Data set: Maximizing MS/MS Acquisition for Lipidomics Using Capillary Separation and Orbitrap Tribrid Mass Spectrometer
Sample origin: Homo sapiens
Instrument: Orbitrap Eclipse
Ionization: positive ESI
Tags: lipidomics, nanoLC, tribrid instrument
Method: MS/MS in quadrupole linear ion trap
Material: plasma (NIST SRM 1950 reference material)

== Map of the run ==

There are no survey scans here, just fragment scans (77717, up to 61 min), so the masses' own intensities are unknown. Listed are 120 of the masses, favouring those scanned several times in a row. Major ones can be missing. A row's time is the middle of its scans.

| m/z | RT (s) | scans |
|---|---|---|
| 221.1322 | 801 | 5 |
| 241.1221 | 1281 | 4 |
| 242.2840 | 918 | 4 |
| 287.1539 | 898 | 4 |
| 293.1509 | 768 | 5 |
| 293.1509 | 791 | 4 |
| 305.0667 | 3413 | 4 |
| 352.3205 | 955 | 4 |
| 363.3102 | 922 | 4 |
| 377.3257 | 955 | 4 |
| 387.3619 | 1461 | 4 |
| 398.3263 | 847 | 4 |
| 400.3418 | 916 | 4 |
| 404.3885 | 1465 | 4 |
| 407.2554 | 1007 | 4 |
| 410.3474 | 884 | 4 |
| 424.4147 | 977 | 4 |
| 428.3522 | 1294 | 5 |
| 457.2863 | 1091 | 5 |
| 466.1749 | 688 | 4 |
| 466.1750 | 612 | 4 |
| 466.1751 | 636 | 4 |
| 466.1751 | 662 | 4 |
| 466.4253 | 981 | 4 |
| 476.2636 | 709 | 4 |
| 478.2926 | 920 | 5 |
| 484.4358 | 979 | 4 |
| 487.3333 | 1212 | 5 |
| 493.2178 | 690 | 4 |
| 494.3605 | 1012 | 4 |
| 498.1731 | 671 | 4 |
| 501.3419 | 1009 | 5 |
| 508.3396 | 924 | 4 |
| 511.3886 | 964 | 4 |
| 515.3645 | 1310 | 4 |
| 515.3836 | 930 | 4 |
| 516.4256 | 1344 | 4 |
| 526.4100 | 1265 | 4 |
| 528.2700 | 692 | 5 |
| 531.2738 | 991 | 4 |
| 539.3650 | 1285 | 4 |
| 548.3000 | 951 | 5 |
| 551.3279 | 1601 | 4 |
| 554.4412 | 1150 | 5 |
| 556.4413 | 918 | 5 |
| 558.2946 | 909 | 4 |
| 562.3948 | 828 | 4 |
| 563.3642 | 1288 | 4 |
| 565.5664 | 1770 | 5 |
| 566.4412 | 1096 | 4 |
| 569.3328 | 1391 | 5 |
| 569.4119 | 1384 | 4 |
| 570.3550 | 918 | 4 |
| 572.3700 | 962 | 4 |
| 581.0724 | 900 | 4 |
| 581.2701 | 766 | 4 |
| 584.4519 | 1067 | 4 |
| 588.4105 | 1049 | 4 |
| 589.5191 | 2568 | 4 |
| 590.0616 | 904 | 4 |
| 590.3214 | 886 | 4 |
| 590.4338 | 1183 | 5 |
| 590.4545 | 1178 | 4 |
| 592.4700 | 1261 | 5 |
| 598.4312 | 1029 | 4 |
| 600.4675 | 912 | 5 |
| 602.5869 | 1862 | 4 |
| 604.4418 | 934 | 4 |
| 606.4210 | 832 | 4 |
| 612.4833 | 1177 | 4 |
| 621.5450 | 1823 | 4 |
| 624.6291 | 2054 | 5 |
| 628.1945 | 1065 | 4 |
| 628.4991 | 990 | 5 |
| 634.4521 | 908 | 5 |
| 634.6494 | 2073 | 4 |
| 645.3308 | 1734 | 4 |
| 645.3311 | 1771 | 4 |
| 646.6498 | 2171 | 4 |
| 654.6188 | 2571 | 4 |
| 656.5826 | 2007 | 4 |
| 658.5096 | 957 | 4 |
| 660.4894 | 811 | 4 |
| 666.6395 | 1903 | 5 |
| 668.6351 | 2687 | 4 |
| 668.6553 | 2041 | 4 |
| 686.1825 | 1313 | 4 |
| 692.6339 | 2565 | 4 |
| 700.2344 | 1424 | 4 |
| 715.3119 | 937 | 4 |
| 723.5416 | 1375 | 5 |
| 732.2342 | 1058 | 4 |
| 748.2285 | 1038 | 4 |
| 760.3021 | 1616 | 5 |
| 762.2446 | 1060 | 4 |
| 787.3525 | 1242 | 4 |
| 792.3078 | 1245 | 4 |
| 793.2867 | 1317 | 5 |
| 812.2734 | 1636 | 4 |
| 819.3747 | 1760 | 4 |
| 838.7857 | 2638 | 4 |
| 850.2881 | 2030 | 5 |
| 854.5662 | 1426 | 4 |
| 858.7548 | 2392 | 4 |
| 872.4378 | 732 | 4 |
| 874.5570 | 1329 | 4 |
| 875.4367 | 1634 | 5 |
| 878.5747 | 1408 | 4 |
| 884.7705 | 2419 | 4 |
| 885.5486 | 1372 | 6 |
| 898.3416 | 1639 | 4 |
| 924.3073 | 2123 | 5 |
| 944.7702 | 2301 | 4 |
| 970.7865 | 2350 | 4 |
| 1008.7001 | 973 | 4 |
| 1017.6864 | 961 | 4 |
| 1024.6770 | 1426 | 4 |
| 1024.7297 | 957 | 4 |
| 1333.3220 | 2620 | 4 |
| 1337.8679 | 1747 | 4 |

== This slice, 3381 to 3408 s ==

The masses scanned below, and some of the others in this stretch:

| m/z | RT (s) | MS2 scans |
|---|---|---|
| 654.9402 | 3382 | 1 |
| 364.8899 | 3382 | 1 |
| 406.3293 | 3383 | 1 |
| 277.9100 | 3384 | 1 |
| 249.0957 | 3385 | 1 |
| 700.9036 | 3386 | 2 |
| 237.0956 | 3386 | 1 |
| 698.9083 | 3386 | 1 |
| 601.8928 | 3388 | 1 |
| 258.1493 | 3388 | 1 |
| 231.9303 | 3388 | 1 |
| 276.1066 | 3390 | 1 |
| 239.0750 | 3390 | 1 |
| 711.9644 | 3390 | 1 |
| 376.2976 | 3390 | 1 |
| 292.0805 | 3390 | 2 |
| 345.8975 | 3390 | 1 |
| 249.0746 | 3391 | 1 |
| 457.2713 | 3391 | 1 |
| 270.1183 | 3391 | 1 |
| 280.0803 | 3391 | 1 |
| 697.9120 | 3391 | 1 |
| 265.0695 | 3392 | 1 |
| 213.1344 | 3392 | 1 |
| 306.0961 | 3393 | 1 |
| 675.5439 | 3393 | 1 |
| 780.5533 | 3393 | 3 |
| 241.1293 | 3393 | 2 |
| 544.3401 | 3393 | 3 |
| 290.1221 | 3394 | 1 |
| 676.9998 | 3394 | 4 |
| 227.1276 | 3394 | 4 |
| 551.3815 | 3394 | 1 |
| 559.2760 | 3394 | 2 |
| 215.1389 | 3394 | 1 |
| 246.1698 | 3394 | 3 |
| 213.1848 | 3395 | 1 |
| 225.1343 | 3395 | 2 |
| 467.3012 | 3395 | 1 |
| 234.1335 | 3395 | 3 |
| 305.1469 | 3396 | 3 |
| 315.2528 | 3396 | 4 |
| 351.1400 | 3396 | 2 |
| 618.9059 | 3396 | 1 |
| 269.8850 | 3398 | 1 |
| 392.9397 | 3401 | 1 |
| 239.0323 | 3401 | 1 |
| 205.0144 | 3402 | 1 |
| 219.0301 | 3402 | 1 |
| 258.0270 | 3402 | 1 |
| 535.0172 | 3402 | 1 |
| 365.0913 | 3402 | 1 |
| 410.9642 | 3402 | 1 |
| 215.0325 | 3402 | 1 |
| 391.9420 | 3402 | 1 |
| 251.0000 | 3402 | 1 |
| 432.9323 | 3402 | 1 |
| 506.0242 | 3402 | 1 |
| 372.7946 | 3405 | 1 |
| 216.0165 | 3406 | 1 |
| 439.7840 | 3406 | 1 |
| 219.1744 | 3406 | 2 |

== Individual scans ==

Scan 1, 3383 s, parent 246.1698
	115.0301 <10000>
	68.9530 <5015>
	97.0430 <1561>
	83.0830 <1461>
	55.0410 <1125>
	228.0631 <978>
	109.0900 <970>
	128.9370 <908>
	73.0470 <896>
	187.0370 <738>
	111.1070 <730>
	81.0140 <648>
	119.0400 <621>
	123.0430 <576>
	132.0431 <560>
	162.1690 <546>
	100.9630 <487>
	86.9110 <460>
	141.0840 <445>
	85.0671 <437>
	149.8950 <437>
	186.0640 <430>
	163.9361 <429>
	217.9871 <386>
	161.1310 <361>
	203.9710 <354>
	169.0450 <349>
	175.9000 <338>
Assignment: Best ion formula, uncertain: C12H24NO4+. Some main peaks are unassigned, so the spectrum may be mixed.

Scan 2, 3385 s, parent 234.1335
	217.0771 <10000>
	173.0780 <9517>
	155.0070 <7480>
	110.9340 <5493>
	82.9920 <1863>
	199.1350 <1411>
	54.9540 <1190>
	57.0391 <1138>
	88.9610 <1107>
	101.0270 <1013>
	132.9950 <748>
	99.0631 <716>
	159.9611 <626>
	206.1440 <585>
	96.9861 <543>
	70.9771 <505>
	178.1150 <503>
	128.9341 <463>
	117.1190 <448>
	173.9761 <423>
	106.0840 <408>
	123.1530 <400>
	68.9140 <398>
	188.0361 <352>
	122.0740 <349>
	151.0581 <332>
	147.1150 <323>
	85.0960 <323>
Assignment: Best ion formula, uncertain: C10H20NO5+. A better scan would help confirm this. Some main peaks are unassigned, so the spectrum may be mixed.

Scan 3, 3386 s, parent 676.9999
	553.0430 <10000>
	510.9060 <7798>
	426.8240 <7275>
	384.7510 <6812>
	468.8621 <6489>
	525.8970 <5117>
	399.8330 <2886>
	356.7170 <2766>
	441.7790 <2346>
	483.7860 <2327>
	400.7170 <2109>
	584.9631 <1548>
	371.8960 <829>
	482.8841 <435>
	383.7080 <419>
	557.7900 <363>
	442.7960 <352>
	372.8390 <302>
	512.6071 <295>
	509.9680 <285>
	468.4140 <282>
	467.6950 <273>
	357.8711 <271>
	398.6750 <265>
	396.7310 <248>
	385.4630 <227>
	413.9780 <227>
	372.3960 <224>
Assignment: Reads as inorganic or metal-containing ion. Estimated probability 0.65.

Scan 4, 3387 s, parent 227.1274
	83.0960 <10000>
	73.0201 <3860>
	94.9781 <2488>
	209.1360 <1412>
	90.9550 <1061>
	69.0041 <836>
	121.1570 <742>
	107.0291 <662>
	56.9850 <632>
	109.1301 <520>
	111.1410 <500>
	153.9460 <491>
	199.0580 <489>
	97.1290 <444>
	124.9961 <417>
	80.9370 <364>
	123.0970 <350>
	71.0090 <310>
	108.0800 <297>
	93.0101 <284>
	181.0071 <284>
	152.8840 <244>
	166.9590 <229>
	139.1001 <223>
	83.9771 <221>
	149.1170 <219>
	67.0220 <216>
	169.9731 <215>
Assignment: Best ion formula, uncertain: C12H19O4+. A better scan would help confirm this. Some main peaks are unassigned, so the spectrum may be mixed.

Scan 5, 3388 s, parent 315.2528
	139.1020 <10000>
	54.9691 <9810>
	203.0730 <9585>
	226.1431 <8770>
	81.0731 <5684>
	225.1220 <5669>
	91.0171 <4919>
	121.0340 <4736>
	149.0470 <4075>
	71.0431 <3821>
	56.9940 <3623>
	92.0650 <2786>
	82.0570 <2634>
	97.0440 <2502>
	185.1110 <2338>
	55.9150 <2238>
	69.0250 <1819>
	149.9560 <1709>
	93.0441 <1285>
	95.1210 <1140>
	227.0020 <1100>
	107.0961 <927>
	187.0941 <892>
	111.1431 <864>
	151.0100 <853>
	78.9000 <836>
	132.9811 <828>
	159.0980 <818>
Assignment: Best ion formula, uncertain: C18H35O4+. Some main peaks are unassigned, so the spectrum may be mixed.

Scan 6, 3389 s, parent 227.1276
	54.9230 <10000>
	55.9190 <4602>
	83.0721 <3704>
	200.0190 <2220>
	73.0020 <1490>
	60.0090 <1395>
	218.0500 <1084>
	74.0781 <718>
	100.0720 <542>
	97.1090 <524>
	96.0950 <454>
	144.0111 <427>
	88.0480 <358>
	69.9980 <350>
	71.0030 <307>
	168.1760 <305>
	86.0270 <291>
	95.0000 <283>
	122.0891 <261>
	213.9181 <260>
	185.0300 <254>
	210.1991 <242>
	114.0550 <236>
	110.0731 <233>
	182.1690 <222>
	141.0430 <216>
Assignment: Ion formula C12H19O4+; adduct and structure open. A better scan would help confirm this. Some main peaks are unassigned, so the spectrum may be mixed.

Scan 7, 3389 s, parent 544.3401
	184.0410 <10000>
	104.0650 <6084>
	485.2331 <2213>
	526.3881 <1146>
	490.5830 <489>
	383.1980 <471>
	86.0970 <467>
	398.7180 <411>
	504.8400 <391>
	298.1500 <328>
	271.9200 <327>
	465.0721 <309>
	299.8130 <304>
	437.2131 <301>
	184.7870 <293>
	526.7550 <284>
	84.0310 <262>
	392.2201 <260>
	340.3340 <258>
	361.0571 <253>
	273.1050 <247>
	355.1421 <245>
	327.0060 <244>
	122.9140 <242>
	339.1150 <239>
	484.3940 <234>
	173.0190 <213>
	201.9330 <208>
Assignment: Best ion formula, uncertain: C28H51NO7P+. A better scan would help confirm this.

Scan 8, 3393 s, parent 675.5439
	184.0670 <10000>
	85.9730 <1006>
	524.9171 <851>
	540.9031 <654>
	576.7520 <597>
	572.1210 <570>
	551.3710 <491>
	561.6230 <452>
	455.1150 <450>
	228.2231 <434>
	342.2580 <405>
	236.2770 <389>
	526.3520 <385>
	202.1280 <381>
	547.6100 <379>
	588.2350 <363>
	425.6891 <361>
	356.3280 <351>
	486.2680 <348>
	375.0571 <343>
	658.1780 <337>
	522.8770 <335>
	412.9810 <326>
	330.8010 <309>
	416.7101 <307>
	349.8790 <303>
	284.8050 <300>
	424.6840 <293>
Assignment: Ion formula C37H76N2O6P+; adduct and structure open. Some main peaks are unassigned, so the spectrum may be mixed.

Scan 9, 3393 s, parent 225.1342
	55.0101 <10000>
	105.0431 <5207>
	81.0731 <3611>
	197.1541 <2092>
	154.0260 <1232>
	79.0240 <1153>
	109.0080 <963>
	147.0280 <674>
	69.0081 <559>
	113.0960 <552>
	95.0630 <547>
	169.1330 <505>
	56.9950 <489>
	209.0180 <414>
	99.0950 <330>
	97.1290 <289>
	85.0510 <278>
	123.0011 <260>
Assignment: No annotation.

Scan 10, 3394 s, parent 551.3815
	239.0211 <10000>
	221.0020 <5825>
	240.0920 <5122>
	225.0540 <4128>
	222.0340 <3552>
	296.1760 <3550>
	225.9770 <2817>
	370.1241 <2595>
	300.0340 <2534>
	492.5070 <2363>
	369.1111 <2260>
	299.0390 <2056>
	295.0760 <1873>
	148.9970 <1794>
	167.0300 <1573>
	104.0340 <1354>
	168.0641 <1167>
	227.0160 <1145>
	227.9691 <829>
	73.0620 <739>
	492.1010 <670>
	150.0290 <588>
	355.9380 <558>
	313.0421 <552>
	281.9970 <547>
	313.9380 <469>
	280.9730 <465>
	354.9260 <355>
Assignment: Not annotated.

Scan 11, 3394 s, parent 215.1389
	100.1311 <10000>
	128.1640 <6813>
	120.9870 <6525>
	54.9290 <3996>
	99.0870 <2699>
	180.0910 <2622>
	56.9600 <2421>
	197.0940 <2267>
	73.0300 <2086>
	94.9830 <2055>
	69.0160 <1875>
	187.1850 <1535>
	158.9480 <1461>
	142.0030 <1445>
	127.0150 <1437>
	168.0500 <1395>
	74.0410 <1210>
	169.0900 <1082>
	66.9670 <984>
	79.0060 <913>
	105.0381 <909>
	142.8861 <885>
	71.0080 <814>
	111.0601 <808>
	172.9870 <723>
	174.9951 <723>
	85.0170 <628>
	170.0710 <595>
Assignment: Best ion formula, uncertain: C10H19N2O3+. Some main peaks are unassigned, so the spectrum may be mixed.

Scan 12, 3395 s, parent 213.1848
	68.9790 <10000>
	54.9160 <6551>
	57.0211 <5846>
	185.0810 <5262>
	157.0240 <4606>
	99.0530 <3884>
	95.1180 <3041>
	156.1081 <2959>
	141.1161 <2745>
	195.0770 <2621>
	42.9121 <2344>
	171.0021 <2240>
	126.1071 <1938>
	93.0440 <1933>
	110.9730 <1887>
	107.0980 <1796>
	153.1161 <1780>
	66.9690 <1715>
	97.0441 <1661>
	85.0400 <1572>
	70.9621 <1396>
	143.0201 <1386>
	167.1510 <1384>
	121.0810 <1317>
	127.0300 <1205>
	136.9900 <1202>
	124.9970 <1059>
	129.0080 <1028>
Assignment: Best ion formula, uncertain: C13H25O2+. Some main peaks are unassigned, so the spectrum may be mixed.

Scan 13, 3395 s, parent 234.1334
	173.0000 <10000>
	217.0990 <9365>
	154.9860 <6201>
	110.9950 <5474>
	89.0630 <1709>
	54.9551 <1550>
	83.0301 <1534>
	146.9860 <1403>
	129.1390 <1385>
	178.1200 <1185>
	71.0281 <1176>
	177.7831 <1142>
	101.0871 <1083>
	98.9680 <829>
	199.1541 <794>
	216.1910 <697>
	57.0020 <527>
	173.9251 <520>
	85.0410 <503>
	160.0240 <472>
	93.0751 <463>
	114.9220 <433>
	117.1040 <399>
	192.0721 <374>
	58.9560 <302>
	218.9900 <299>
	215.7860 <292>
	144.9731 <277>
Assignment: Best ion formula, uncertain: C10H20NO5+. A better scan would help confirm this. Some main peaks are unassigned, so the spectrum may be mixed.

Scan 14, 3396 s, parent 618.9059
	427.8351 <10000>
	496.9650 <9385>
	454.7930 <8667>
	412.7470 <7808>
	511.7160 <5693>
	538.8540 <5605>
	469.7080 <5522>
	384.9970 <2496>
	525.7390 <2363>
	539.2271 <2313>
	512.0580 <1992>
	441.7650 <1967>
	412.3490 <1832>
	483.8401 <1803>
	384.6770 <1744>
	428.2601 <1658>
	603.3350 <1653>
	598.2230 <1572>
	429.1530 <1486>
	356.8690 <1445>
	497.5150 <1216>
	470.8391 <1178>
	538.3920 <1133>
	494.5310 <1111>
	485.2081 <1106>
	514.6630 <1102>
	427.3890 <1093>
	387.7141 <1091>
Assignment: Reads as inorganic or metal-containing ion. Estimated probability 0.65.

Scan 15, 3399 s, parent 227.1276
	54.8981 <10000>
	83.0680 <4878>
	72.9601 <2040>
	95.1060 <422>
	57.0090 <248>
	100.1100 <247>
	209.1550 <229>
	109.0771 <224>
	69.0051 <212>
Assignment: Ion formula C12H19O4+; adduct and structure open. A better scan would help confirm this. Some main peaks are unassigned, so the spectrum may be mixed.

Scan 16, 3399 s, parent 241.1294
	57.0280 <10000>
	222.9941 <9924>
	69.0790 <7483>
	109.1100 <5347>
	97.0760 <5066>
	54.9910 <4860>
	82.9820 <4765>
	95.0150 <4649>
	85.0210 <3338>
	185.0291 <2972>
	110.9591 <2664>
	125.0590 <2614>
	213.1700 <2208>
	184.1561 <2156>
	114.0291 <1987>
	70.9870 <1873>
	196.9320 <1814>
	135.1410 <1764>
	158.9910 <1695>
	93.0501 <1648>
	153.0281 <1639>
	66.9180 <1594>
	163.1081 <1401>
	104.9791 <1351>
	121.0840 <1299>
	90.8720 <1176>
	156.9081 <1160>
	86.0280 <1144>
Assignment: Unassigned.

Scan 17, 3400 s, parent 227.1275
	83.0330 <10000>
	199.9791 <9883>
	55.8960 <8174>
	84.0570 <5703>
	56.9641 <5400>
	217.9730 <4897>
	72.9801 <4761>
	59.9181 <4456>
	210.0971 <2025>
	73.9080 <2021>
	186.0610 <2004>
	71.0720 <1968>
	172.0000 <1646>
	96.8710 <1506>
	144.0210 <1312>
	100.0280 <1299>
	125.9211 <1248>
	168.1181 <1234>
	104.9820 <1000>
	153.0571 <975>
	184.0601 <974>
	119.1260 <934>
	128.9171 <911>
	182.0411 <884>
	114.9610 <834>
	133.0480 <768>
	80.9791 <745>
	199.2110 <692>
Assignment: Ion formula C12H19O4+; adduct and structure open. A better scan would help confirm this. Some main peaks are unassigned, so the spectrum may be mixed.

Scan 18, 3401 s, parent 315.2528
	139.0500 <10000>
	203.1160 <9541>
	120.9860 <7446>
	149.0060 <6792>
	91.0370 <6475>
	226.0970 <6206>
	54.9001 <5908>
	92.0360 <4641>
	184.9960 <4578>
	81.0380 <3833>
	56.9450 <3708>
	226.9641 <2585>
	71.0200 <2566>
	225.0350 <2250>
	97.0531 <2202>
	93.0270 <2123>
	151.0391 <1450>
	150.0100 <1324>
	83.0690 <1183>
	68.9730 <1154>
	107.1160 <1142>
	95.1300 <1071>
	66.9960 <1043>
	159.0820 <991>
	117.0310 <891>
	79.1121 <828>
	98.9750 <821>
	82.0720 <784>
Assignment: Unassigned.

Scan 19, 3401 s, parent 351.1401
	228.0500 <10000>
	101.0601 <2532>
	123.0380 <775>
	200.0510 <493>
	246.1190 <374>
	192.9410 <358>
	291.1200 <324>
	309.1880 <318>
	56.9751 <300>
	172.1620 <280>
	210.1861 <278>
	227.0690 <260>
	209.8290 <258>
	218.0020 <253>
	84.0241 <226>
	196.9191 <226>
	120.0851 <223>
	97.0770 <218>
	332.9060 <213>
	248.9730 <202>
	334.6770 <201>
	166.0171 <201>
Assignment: Best ion formula, uncertain: C16H24NaO7+. Another ion of the same compound would help confirm this. Some main peaks are unassigned, so the spectrum may be mixed.

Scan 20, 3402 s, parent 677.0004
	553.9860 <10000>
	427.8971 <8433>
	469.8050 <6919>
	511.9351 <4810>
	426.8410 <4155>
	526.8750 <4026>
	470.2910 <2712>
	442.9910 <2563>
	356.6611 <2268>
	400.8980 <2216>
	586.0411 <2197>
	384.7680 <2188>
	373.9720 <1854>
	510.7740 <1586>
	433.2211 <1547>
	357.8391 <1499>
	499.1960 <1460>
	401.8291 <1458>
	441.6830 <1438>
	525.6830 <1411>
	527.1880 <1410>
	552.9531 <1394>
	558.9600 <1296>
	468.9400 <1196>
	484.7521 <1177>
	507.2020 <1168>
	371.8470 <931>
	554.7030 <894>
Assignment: Reads as inorganic or metal-containing ion. Estimated probability 0.65.

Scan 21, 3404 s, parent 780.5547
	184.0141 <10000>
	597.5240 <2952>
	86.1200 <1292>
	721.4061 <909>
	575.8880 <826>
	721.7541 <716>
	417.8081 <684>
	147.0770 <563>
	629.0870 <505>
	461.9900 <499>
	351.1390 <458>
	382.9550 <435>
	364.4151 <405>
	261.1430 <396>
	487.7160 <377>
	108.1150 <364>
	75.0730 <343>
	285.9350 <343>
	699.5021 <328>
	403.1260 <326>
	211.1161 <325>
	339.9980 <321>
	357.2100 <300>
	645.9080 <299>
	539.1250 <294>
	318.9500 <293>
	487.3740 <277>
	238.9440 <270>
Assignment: Best ion formula, uncertain: C44H79NO8P+. Estimated probability 0.74. Class: Glycerophospholipids.
Fragment ions:
597.5240 C40H69O3+

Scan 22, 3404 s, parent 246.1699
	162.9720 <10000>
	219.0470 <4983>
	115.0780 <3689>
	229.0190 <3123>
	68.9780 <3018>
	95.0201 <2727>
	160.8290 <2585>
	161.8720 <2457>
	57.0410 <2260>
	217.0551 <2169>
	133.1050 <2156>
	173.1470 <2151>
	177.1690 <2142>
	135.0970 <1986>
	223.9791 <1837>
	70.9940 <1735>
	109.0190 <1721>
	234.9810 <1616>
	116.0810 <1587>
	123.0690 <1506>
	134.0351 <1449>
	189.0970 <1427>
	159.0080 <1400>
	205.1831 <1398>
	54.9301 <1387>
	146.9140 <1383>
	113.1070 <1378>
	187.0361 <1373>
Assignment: Best ion formula, uncertain: C12H24NO4+. Some main peaks are unassigned, so the spectrum may be mixed.

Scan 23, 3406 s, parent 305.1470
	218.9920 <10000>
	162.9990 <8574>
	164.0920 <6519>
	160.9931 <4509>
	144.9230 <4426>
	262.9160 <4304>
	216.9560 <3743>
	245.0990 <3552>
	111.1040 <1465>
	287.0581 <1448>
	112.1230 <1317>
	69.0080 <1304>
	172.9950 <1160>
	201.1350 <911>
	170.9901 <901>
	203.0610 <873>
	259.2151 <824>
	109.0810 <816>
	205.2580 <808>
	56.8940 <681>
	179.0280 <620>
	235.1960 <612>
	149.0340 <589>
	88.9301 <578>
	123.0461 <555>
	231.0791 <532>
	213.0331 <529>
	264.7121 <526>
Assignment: Best ion formula, uncertain: C14H22N2NaO4+. Another ion of the same compound would help confirm this. Some main peaks are unassigned, so the spectrum may be mixed.

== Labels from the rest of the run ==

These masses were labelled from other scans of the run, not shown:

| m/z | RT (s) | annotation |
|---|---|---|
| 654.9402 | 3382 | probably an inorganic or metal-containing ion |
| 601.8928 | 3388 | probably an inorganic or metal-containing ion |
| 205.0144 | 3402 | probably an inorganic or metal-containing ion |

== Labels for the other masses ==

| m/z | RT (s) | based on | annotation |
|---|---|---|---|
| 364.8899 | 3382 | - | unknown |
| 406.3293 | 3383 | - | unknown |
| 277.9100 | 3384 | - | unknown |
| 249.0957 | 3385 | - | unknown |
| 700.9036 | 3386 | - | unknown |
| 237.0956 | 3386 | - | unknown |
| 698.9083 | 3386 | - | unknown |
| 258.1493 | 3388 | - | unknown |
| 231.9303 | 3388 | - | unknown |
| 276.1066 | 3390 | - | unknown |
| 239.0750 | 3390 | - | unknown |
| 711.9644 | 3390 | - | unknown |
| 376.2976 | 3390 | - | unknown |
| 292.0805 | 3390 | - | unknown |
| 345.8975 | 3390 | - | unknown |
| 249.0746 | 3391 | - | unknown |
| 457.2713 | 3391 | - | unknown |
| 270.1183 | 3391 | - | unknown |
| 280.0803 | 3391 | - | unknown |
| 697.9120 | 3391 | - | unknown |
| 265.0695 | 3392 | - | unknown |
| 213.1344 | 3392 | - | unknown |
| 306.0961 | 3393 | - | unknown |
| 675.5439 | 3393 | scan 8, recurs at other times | probably C37H76N2O6P+ (the spectrum may be mixed) (perhaps background, or a peak's tail) |
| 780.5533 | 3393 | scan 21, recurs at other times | tentatively C44H79NO8P+ (perhaps background, or a peak's tail) |
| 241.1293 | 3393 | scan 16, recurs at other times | unknown (perhaps background, or a peak's tail) |
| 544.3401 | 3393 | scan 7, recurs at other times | tentatively C28H51NO7P+ (perhaps background, or a peak's tail) |
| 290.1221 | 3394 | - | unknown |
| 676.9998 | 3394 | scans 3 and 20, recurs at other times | probably an inorganic or metal-containing ion (perhaps background, or a peak's tail) |
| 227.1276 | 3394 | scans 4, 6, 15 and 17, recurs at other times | tentatively C12H19O4+ (the spectrum may be mixed) (perhaps background, or a peak's tail) |
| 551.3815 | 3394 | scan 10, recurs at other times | unknown (perhaps background, or a peak's tail) |
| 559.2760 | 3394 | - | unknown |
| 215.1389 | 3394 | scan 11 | tentatively C10H19N2O3+ (the spectrum may be mixed) |
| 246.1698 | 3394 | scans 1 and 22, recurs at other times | tentatively C12H24NO4+ (the spectrum may be mixed) (perhaps background, or a peak's tail) |
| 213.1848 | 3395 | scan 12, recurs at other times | tentatively C13H25O2+ (the spectrum may be mixed) (perhaps background, or a peak's tail) |
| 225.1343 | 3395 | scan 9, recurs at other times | unknown (perhaps background, or a peak's tail) |
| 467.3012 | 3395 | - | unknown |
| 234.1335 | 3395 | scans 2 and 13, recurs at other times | tentatively C10H20NO5+ (the spectrum may be mixed) (perhaps background, or a peak's tail) |
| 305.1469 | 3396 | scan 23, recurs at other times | tentatively C14H22N2NaO4+ (the spectrum may be mixed) (perhaps background, or a peak's tail) |
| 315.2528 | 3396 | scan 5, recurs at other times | tentatively C18H35O4+ (the spectrum may be mixed) (perhaps background, or a peak's tail) |
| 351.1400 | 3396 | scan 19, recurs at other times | tentatively C16H24NaO7+ (the spectrum may be mixed) (perhaps background, or a peak's tail) |
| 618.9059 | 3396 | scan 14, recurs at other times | probably an inorganic or metal-containing ion (perhaps background, or a peak's tail) |
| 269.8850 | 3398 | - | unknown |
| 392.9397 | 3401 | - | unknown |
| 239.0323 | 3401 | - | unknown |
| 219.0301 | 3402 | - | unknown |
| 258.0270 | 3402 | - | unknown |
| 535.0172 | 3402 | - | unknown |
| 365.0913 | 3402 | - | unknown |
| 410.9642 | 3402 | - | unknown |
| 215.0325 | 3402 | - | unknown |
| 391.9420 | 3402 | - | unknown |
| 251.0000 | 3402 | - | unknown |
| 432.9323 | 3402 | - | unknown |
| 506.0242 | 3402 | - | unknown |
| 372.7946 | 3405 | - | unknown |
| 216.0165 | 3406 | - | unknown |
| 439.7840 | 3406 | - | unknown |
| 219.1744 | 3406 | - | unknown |